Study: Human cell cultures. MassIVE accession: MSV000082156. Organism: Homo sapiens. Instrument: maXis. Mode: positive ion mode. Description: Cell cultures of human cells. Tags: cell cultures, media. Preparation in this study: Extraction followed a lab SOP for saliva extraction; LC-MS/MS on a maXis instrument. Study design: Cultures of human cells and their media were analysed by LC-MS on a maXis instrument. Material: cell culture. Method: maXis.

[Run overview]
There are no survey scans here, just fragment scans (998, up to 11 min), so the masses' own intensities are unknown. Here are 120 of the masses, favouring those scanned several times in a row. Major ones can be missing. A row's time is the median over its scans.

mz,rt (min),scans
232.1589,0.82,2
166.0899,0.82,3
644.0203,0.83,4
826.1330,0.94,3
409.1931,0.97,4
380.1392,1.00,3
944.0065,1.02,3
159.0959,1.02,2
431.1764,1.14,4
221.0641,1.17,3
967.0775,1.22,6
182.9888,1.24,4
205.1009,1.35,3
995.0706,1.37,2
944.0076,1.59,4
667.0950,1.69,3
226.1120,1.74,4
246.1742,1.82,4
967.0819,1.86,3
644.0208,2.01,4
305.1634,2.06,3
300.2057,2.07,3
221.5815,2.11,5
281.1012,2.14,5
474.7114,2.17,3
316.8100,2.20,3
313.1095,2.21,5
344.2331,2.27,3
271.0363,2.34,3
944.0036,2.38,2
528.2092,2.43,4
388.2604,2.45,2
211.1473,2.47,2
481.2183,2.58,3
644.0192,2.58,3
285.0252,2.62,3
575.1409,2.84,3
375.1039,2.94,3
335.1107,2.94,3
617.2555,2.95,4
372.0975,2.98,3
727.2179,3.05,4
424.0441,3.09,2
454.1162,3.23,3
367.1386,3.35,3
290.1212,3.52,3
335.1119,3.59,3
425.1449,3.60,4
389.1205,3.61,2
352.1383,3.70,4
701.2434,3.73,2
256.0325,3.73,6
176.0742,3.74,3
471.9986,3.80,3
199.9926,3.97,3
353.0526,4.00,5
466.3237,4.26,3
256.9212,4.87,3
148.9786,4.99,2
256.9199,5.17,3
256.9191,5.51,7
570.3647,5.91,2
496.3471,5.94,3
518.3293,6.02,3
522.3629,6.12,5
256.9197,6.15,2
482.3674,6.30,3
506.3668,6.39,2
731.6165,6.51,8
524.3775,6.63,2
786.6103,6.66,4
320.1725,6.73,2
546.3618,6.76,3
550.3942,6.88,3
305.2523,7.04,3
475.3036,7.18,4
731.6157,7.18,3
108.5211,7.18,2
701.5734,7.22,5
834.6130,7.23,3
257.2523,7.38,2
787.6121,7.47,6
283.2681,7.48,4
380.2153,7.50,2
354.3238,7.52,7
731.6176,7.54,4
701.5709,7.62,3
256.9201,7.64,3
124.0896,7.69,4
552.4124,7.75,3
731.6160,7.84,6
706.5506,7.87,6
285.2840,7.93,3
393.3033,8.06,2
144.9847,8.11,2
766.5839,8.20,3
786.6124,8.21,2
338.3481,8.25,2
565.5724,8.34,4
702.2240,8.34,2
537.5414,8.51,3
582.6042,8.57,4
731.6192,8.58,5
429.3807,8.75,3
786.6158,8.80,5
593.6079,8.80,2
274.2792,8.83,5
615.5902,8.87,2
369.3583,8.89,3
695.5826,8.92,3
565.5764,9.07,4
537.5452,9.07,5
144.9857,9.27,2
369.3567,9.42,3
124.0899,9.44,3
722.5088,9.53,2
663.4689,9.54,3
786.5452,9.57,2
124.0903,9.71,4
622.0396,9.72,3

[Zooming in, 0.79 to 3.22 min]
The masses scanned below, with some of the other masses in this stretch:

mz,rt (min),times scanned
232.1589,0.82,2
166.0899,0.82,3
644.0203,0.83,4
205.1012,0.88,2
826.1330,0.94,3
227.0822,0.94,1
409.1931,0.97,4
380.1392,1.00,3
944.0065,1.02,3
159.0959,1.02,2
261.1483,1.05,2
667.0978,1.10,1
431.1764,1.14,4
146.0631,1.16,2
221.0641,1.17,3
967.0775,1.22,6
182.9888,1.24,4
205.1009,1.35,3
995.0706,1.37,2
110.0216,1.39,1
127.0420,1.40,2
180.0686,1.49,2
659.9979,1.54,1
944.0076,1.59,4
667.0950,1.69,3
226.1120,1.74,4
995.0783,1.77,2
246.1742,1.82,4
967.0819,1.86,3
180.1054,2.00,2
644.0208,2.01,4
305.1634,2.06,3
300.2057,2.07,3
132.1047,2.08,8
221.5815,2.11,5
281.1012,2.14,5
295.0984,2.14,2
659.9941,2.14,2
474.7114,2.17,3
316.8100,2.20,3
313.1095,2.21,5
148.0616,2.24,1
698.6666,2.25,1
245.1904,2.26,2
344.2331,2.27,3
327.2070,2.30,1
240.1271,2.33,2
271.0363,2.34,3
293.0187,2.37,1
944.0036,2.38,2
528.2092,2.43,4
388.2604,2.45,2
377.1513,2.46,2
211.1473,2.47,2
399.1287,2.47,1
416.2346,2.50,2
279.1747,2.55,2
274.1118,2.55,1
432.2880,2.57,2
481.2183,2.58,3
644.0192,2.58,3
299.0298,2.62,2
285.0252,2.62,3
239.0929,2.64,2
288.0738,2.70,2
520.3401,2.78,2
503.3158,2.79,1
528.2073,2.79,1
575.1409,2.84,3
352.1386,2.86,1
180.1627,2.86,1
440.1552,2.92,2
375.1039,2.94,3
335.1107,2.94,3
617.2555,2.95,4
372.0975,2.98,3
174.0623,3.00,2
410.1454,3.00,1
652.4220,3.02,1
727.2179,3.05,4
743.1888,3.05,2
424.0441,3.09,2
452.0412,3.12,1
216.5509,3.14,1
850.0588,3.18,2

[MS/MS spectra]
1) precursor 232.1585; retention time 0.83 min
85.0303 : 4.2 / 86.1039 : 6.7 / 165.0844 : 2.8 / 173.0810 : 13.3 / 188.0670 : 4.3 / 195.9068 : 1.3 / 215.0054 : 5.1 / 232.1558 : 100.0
Best ion formula, uncertain: C11H22NO4+. This scan alone may not settle the call.

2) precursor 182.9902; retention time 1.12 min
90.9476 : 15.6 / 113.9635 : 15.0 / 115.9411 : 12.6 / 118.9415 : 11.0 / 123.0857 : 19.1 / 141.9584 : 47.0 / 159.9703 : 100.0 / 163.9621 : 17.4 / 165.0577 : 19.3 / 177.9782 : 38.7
Best ion formula, uncertain: C9H4NaOS+. This scan alone may not settle the call. Much of the strong signal is not assigned to this ion.

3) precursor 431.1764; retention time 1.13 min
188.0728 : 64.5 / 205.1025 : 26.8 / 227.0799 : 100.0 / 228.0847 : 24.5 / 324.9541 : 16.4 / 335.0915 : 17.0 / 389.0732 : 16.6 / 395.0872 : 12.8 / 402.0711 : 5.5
Tentatively Tryptophan, NC(Cc1c[nH]c2ccccc12)C(=O)O (C11H12N2O2, [2M+Na]+). Another ion of the same compound would help confirm this. Confidence 0.62.
Peak formulas, by exact mass:
  205.1025 C16H13+
  188.0728 C11H10NO2+

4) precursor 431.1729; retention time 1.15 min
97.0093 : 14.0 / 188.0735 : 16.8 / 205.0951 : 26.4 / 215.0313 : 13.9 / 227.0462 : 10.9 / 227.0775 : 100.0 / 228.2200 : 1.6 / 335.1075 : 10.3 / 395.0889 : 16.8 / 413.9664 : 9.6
Best ion formula, uncertain: C22H24N4NaO4+. This scan alone may not settle the call. Confidence 0.89.
Peak formulas, by exact mass:
  335.1075 C19H15N2O4+ (loss of C3H9N2Na)
  188.0735 C11H10NO2+

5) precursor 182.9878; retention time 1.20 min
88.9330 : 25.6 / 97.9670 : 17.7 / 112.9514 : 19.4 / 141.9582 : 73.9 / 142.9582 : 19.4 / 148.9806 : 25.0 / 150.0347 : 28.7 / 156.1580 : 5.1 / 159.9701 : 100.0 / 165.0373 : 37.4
Best ion formula, uncertain: C9H4NaOS+. This scan alone may not settle the call. Much of the strong signal is not assigned to this ion.

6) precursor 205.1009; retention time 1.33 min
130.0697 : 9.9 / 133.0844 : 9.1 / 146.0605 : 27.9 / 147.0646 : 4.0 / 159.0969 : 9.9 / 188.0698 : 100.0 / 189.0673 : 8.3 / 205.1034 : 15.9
C11H13N2O2+; most likely C11H12N2O2 as [M+H]+. No structure assigned. Confidence 0.82.
Chance of each structure for C11H12N2O2 [M+H]+:
  2-(1H-indol-3-ylmethylamino)acetic acid, O=C(O)CNCc1c[nH]c2ccccc12: 0.10
  Tryptophan, NC(Cc1c[nH]c2ccccc12)C(=O)O: 0.04
  something else: 0.86
Peak formulas, by exact mass:
  189.0673 C10H9N2O2+ (loss of CH4)
  188.0698 C11H10NO2+ (loss of NH3)
  146.0605 C9H8NO+ (loss of C2H5NO)

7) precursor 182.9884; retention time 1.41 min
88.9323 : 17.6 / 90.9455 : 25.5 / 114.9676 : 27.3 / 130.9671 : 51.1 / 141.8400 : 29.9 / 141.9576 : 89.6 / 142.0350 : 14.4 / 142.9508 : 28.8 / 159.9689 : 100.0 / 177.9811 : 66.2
Reads as inorganic or metal-containing ion. This scan alone may not settle the call. Confidence 0.66.

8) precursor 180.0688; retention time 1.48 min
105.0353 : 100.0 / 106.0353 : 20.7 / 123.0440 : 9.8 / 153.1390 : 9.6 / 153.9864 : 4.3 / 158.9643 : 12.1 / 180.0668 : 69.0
Best ion formula, uncertain: C9H10NO3+. This scan alone may not settle the call. Confidence 0.74.
Peak formulas, by exact mass:
  180.0668 precursor
  123.0440 C7H7O2+ (loss of C2H3NO)
  105.0353 C7H5O+ (loss of C2H5NO2)

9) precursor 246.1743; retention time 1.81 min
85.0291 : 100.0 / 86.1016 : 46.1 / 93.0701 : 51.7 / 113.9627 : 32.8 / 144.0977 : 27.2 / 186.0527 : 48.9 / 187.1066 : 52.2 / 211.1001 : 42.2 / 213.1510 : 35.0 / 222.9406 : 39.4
Best ion formula, uncertain: C12H24NO4+. This scan alone may not settle the call.

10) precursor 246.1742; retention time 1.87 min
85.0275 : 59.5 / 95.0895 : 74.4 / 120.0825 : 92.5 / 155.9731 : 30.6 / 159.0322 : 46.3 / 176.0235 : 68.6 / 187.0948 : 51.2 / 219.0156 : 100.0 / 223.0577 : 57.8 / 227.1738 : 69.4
Best ion formula, uncertain: C12H24NO4+. This scan alone may not settle the call.

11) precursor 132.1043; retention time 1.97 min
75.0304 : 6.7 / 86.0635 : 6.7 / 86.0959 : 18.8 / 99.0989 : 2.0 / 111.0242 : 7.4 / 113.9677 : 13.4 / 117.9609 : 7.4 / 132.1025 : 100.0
Best ion formula, uncertain: C6H14NO2+.

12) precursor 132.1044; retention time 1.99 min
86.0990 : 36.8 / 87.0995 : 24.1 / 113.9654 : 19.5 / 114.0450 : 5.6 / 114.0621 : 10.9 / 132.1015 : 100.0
Best ion formula, uncertain: C6H14NO2+. This scan alone may not settle the call.

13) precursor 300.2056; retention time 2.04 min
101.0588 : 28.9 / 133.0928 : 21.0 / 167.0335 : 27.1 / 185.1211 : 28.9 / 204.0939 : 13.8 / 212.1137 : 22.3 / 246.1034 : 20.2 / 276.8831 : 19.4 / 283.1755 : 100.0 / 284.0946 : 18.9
Best ion formula, uncertain: C12H30NO7+. This scan alone may not settle the call. Much of the strong signal is not assigned to this ion.

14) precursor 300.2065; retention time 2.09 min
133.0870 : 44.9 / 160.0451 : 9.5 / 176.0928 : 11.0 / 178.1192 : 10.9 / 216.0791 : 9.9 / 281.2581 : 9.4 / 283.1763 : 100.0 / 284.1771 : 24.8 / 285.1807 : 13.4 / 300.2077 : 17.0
Tentatively Hexaethylene glycol, OCCOCCOCCOCCOCCOCCO (C12H26O7, [M+NH4]+). This scan alone may not settle the call. Confidence 0.62.
Chance of each structure for C12H26O7 [M+NH4]+:
  Hexaethylene glycol, OCCOCCOCCOCCOCCOCCO: 0.62
  something else: 0.38
Peak formulas, by exact mass:
  283.1763 C12H27O7+ (loss of NH3)
  133.0870 C6H13O3+

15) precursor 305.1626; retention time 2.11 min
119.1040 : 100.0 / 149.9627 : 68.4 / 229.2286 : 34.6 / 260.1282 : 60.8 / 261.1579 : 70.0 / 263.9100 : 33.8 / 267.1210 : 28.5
Appears at about the same time as scan 14, and together they fit one molecule, C12H26O7, as [M+NH4]+ there and [M+Na]+ here. That would make the ion C12H26NaO7+.

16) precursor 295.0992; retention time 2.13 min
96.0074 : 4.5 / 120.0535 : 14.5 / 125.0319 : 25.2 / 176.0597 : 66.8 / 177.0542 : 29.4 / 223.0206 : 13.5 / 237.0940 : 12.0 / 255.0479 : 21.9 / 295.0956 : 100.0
Likely Pteroic acid, Nc1nc(O)c2nc(CNc3ccc(C(=O)O)cc3)cnc2n1 or a close isomer (C14H12N6O3, [M+H-H2O]+). This scan alone may not settle the call. Confidence 0.84.
Chance of each structure for C14H12N6O3 [M+H-H2O]+:
  Pteroic acid, Nc1nc(O)c2nc(CNc3ccc(C(=O)O)cc3)cnc2n1: 0.27
  something else: 0.73
Peak formulas, by exact mass:
  295.0956 precursor
  96.0074 C4H2NO2+ (loss of C10H9N5)

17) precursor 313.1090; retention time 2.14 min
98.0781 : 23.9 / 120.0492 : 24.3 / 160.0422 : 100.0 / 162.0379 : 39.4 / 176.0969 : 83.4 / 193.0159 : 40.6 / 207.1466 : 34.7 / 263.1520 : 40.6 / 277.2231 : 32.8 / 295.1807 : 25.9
Best ion formula, uncertain: C14H13N6O3+. This scan alone may not settle the call. Much of the strong signal is not assigned to this ion.

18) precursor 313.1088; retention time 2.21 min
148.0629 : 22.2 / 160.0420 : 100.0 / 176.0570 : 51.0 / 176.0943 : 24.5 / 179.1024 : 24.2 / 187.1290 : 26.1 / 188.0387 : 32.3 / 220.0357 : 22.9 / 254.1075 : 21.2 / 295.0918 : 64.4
Best ion formula, uncertain: C14H13N6O3+. Confidence 0.57.
Peak formulas, by exact mass:
  295.0918 C14H11N6O2+ (loss of H2O)
  254.1075 C13H12N5O+ (loss of CHNO2)
  176.0943 C8H10N5+ (loss of C6H3NO3)
  176.0570 C7H6N5O+ (loss of C7H7NO2)
  148.0629 C6H6N5+ (loss of C8H7NO3)

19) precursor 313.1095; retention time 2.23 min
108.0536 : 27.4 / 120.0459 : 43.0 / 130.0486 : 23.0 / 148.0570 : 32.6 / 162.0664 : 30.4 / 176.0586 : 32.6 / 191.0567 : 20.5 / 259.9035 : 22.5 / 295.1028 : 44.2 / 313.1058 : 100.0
Best ion formula, uncertain: C14H13N6O3+.

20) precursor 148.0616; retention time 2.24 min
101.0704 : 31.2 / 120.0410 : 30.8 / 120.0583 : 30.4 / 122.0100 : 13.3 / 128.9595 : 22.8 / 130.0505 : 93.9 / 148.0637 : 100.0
Neutral losses: H2O to 130.0505.

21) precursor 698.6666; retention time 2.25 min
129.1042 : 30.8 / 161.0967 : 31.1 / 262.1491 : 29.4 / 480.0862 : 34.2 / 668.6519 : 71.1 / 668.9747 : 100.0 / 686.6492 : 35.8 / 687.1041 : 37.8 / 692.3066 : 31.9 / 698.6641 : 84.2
Neutral losses: CH2O to 668.6519. Fragments with one fitting formula: 129.1042 C6H13N2O+.

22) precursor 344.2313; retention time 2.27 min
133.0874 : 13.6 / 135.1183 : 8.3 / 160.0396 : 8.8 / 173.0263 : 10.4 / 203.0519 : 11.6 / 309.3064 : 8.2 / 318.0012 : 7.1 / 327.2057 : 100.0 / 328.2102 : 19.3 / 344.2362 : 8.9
heptaethylene glycol, OCCOCCOCCOCCOCCOCCOCCO; C14H30O8, [M+NH4]+. No standard was run. Confidence 0.90. Likely class: Organooxygen compounds. This scan alone may not settle the call.
Chance of each structure for C14H30O8 [M+NH4]+:
  heptaethylene glycol, OCCOCCOCCOCCOCCOCCOCCO: 0.90
  something else: 0.10
Peak formulas, by exact mass:
  327.2057 C14H31O8+ (loss of NH3)
  135.1183 C10H15+
  133.0874 C6H13O3+ (*CCOCCOCCO)

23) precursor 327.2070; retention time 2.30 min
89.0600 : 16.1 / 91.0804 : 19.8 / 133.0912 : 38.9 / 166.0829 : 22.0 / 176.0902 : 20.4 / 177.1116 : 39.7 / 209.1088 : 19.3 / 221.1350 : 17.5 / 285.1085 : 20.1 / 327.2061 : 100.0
Comes out with scan 22, and the two masses fit one molecule, C14H30O8, as [M+NH4]+ there and [M+H]+ here. So this ion is probably C14H31O8+.

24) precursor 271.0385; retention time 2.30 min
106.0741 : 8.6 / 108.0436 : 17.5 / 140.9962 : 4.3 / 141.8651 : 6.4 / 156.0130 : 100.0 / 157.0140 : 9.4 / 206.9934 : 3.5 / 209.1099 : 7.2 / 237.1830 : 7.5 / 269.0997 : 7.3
Formula candidates: C11H12O6P+, score 0.66; C10H11N2O5S+, score 0.17. Top candidate: [M+H]+ of C11H11O6P.

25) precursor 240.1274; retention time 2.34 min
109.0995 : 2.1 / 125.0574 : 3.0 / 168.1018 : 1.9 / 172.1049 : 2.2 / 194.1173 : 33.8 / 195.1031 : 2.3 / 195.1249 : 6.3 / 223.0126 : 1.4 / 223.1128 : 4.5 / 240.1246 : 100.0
C12H18NO4+; most likely C12H17NO4 as [M+H]+. No structure assigned. Confidence 0.75.
Peak formulas, by exact mass:
  240.1246 precursor
  195.1031 C11H15O3+ (loss of CH3NO)
  194.1173 C11H16NO2+ (loss of CH2O2)
  168.1018 C9H14NO2+ (loss of C3H4O2)

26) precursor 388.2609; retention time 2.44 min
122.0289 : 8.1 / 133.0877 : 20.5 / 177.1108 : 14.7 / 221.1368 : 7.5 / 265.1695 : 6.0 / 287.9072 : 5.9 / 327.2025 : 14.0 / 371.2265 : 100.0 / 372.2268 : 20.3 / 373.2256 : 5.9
[M+NH4]+ of C16H34O9, probably Octaethylene glycol, OCCOCCOCCOCCOCCOCCOCCOCCO. Confidence 0.82. Likely class: Organooxygen compounds. This scan alone may not settle the call.
Chance of each structure for C16H34O9 [M+NH4]+:
  Octaethylene glycol, OCCOCCOCCOCCOCCOCCOCCOCCO: 0.82
  something else: 0.18
Peak formulas, by exact mass:
  371.2265 C16H35O9+ (loss of NH3)
  327.2025 C14H31O8+ (*OCCOCCOCCOCCOCCOCCOCCO)
  133.0877 C6H13O3+ (*CCOCCOCCO)

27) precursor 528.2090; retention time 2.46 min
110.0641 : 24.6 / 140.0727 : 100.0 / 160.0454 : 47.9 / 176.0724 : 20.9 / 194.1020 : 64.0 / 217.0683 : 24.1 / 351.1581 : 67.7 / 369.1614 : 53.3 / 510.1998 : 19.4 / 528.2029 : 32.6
Neutral losses: H2O to 510.1998. Fragments with one fitting formula: 140.0727 C7H10NO2+.

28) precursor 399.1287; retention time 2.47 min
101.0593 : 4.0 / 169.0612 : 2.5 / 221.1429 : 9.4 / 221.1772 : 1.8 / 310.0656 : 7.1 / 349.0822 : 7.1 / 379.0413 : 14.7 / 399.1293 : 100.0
Best ion formula, uncertain: C17H20N4NaO6+. Another ion of the same compound would help confirm this.

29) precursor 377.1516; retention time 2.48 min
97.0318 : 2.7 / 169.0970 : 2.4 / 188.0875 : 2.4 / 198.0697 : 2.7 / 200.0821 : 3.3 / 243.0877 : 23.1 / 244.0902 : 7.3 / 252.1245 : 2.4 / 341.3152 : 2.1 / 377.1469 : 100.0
Tentatively Riboflavin, Cc1cc2nc3c(=O)[nH]c(=O)nc-3n(CC(O)C(O)C(O)CO)c2cc1C (C17H20N4O6, [M+H]+). Confidence 0.56.
Chance of each structure for C17H20N4O6 [M+H]+:
  Riboflavin, Cc1cc2nc3c(=O)[nH]c(=O)nc-3n(CC(O)C(O)C(O)CO)c2cc1C: 0.56
  Cc1ccc2c(nc3c(=O)[nH]c(=O)nc-3n2CC(O)C(O)C(O)CO)c1C: 0.04
  something else: 0.40
Peak formulas, by exact mass:
  377.1469 precursor
  252.1245 C13H18NO4+ (loss of C4H3N3O2)
  200.0821 C11H10N3O+ (loss of C6H11NO5)
  169.0970 C8H13N2O2+

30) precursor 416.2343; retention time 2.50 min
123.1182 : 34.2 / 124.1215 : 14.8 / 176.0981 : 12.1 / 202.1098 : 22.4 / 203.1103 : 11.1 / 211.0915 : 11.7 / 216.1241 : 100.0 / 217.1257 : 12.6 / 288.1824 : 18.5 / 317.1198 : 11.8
C20H34NO8+; most likely C20H33NO8 as [M+H]+. No structure assigned. This scan alone may not settle the call. Confidence 0.85.
Chance of each structure for C20H33NO8 [M+H]+:
  COC(=O)CCC(=O)OCCN1C(C)(C)CC(OC(=O)CCC(=O)O)CC1(C)C (in silico): 0.14
  something else: 0.86
Peak formulas, by exact mass:
  288.1824 C14H26NO5+ (loss of C6H8O3)
  216.1241 C10H18NO4+
  202.1098 C9H16NO4+
  123.1182 C9H15+

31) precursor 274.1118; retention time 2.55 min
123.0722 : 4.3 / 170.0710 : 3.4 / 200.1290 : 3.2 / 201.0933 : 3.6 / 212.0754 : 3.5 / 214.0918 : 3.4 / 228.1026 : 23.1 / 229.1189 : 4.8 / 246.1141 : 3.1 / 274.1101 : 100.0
Neutral losses: CO to 246.1141, C2H4O2 to 214.0918.

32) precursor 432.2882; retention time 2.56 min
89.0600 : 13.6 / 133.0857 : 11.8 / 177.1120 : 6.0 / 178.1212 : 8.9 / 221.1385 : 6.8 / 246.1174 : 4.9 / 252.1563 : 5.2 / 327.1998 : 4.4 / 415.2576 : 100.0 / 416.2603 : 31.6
[M+NH4]+ of C18H38O10, probably Nonaethylene glycol, OCCOCCOCCOCCOCCOCCOCCOCCOCCO. Confidence 0.84. Likely class: Organooxygen compounds.
Chance of each structure for C18H38O10 [M+NH4]+:
  Nonaethylene glycol, OCCOCCOCCOCCOCCOCCOCCOCCOCCO: 0.84
  something else: 0.16
Peak formulas, by exact mass:
  415.2576 C18H39O10+ (loss of NH3)
  327.1998 C14H31O8+ (*OCCOCCOCCOCCOCCOCCOCCO)
  221.1385 C10H21O5+ (*CCOCCOCCOCCOCCO)
  177.1120 C8H17O4+ (*CCOCCOCCOCCO)
  133.0857 C6H13O3+ (*CCOCCOCCO)
  89.0600 C4H9O2+ (*CCOCCO)

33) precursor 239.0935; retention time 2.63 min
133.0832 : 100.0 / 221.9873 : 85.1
Best ion formula, uncertain: C10H16NaO5+. Another ion of the same compound would help confirm this.

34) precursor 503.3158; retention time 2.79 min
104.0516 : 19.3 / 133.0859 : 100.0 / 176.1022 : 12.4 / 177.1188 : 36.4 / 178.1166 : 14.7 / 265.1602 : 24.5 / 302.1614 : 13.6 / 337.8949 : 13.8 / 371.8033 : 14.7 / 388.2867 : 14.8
[M+H]+ of C22H46O12, probably undecaethylene glycol, OCCOCCOCCOCCOCCOCCOCCOCCOCCOCCOCCO. Confidence 0.89. Likely class: Organooxygen compounds. This scan alone may not settle the call.
Chance of each structure for C22H46O12 [M+H]+:
  undecaethylene glycol, OCCOCCOCCOCCOCCOCCOCCOCCOCCOCCOCCO: 0.89
  something else: 0.11
Peak formulas, by exact mass:
  265.1602 C19H21O+
  133.0859 C6H13O3+ (*CCOCCOCCO)

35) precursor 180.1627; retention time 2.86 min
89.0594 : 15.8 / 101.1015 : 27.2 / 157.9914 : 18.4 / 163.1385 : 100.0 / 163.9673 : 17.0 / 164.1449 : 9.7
Fragments with one fitting formula: 164.1449 C11H18N+.

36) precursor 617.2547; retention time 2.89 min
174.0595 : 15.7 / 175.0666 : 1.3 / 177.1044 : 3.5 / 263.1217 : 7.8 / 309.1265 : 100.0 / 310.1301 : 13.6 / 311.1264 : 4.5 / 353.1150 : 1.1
The ion is C30H41N4O6S2+. This scan alone may not settle the call. Confidence 0.94.
Peak formulas, by exact mass:
  174.0595 C7H12NO2S+

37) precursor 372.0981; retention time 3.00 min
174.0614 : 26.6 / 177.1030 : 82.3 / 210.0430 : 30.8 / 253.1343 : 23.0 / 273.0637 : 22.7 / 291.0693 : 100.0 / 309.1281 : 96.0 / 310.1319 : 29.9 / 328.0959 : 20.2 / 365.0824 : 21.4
Formula candidates: C16H17F3N3O2S+, score 0.89. Top candidate: [M+H]+ of C16H16F3N3O2S.

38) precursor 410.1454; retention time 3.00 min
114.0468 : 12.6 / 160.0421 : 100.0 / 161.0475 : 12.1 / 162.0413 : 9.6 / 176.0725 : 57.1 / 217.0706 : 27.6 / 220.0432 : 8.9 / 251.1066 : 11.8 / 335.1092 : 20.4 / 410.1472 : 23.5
Neutral losses: C2H5NO2 to 335.1092.

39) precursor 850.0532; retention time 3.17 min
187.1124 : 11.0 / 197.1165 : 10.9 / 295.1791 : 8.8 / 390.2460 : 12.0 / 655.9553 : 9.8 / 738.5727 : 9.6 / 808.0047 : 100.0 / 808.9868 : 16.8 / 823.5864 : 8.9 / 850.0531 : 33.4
Neutral losses: C3H6 to 808.0047.

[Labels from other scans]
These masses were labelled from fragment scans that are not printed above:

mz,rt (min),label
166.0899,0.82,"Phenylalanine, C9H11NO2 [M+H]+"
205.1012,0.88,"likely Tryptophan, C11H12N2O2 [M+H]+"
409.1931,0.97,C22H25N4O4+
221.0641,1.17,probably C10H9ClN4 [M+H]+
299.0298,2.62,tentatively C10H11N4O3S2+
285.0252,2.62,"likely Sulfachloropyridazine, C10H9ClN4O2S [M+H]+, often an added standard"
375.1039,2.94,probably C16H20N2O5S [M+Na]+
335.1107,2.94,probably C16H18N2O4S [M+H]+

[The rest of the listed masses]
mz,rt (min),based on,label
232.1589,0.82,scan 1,tentatively C11H22NO4+
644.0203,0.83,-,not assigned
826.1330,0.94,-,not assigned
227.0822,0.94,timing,probably [M+Na]+ of the molecule that gives 205.1012 (likely Tryptophan)
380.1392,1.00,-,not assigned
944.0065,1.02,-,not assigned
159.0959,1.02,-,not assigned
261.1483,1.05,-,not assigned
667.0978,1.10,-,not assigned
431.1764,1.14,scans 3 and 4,"tentatively Tryptophan, C11H12N2O2 [2M+Na]+"
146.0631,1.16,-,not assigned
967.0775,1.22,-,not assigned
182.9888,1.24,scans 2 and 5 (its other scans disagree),tentatively C9H4NaOS+ (the spectrum may be mixed)
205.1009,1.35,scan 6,probably C11H12N2O2 [M+H]+
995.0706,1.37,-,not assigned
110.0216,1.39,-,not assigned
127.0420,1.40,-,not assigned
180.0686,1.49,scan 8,tentatively C9H10NO3+
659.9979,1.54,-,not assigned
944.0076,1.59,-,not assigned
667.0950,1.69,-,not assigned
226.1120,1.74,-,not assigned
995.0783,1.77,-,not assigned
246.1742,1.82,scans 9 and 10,tentatively C12H24NO4+
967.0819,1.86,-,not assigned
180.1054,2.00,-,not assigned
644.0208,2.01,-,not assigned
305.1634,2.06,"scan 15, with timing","probably [M+Na]+ of the molecule that gives 300.2057 (tentatively Hexaethylene glycol), usually a lab contaminant"
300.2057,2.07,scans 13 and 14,"tentatively Hexaethylene glycol, C12H26O7 [M+NH4]+, usually a lab contaminant"
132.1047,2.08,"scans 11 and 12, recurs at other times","tentatively C6H14NO2+ (perhaps background, or a peak's tail)"
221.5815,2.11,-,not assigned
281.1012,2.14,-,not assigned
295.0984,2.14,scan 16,"likely Pteroic acid or an isomer, C14H12N6O3 [M+H-H2O]+"
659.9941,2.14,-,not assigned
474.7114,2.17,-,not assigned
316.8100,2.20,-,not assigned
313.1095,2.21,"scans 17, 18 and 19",tentatively C14H13N6O3+ (the spectrum may be mixed)
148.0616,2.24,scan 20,not assigned
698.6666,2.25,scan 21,not assigned
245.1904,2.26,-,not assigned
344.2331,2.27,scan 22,"likely heptaethylene glycol, C14H30O8 [M+NH4]+, usually a lab contaminant"
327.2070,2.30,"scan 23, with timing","probably [M+H]+ of the molecule that gives 344.2331 (likely heptaethylene glycol), usually a lab contaminant"
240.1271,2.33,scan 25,probably C12H17NO4 [M+H]+
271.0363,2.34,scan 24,not assigned
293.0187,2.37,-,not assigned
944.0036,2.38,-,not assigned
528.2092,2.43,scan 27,not assigned
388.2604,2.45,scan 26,"likely Octaethylene glycol, C16H34O9 [M+NH4]+, usually a lab contaminant"
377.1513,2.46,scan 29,"tentatively Riboflavin, C17H20N4O6 [M+H]+"
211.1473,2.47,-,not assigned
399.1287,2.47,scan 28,tentatively C17H20N4NaO6+
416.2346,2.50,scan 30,probably C20H33NO8 [M+H]+
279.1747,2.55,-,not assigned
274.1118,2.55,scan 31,not assigned
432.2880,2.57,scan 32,"likely Nonaethylene glycol, C18H38O10 [M+NH4]+, usually a lab contaminant"
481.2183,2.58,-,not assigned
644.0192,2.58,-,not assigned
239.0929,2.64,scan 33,tentatively C10H16NaO5+
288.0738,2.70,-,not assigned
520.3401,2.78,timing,"probably [M+NH4]+ of the molecule that gives 503.3158 (likely undecaethylene glycol), usually a lab contaminant"
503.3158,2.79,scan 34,"likely undecaethylene glycol, C22H46O12 [M+H]+, usually a lab contaminant"
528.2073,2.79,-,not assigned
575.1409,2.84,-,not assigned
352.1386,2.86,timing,probably [M+NH4]+ of the molecule that gives 335.1107 (C16H18N2O4S)
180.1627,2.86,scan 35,not assigned
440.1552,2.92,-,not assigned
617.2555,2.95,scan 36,probably C30H41N4O6S2+
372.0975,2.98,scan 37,not assigned
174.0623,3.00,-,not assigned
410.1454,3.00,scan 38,not assigned
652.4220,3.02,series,"likely a PEG-type polymer or detergent, in a series with steps of C2H4O"
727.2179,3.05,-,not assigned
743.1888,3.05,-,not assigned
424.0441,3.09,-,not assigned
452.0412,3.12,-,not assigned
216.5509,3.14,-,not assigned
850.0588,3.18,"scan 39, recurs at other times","not assigned (perhaps background, or a peak's tail)"

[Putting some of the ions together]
- At 0.88 min, 2 masses probably come from one molecule, likely Tryptophan (C11H12N2O2): 205.1012 [M+H]+ and 227.0822 [M+Na]+.
- At 2.07 min, 2 masses probably come from one molecule, tentatively Hexaethylene glycol (C12H26O7), usually a lab contaminant: 300.2057 [M+NH4]+ and 305.1634 [M+Na]+.
- At 2.27 min, 2 masses probably come from one molecule, likely heptaethylene glycol (C14H30O8), usually a lab contaminant: 344.2331 [M+NH4]+ and 327.2070 [M+H]+.
- At 2.79 min, 2 masses probably come from one molecule, likely undecaethylene glycol (C22H46O12), usually a lab contaminant: 503.3158 [M+H]+ and 520.3401 [M+NH4]+.
- At 2.94 min, 2 masses probably come from one molecule, C16H18N2O4S: 335.1107 [M+H]+ and 352.1386 [M+NH4]+.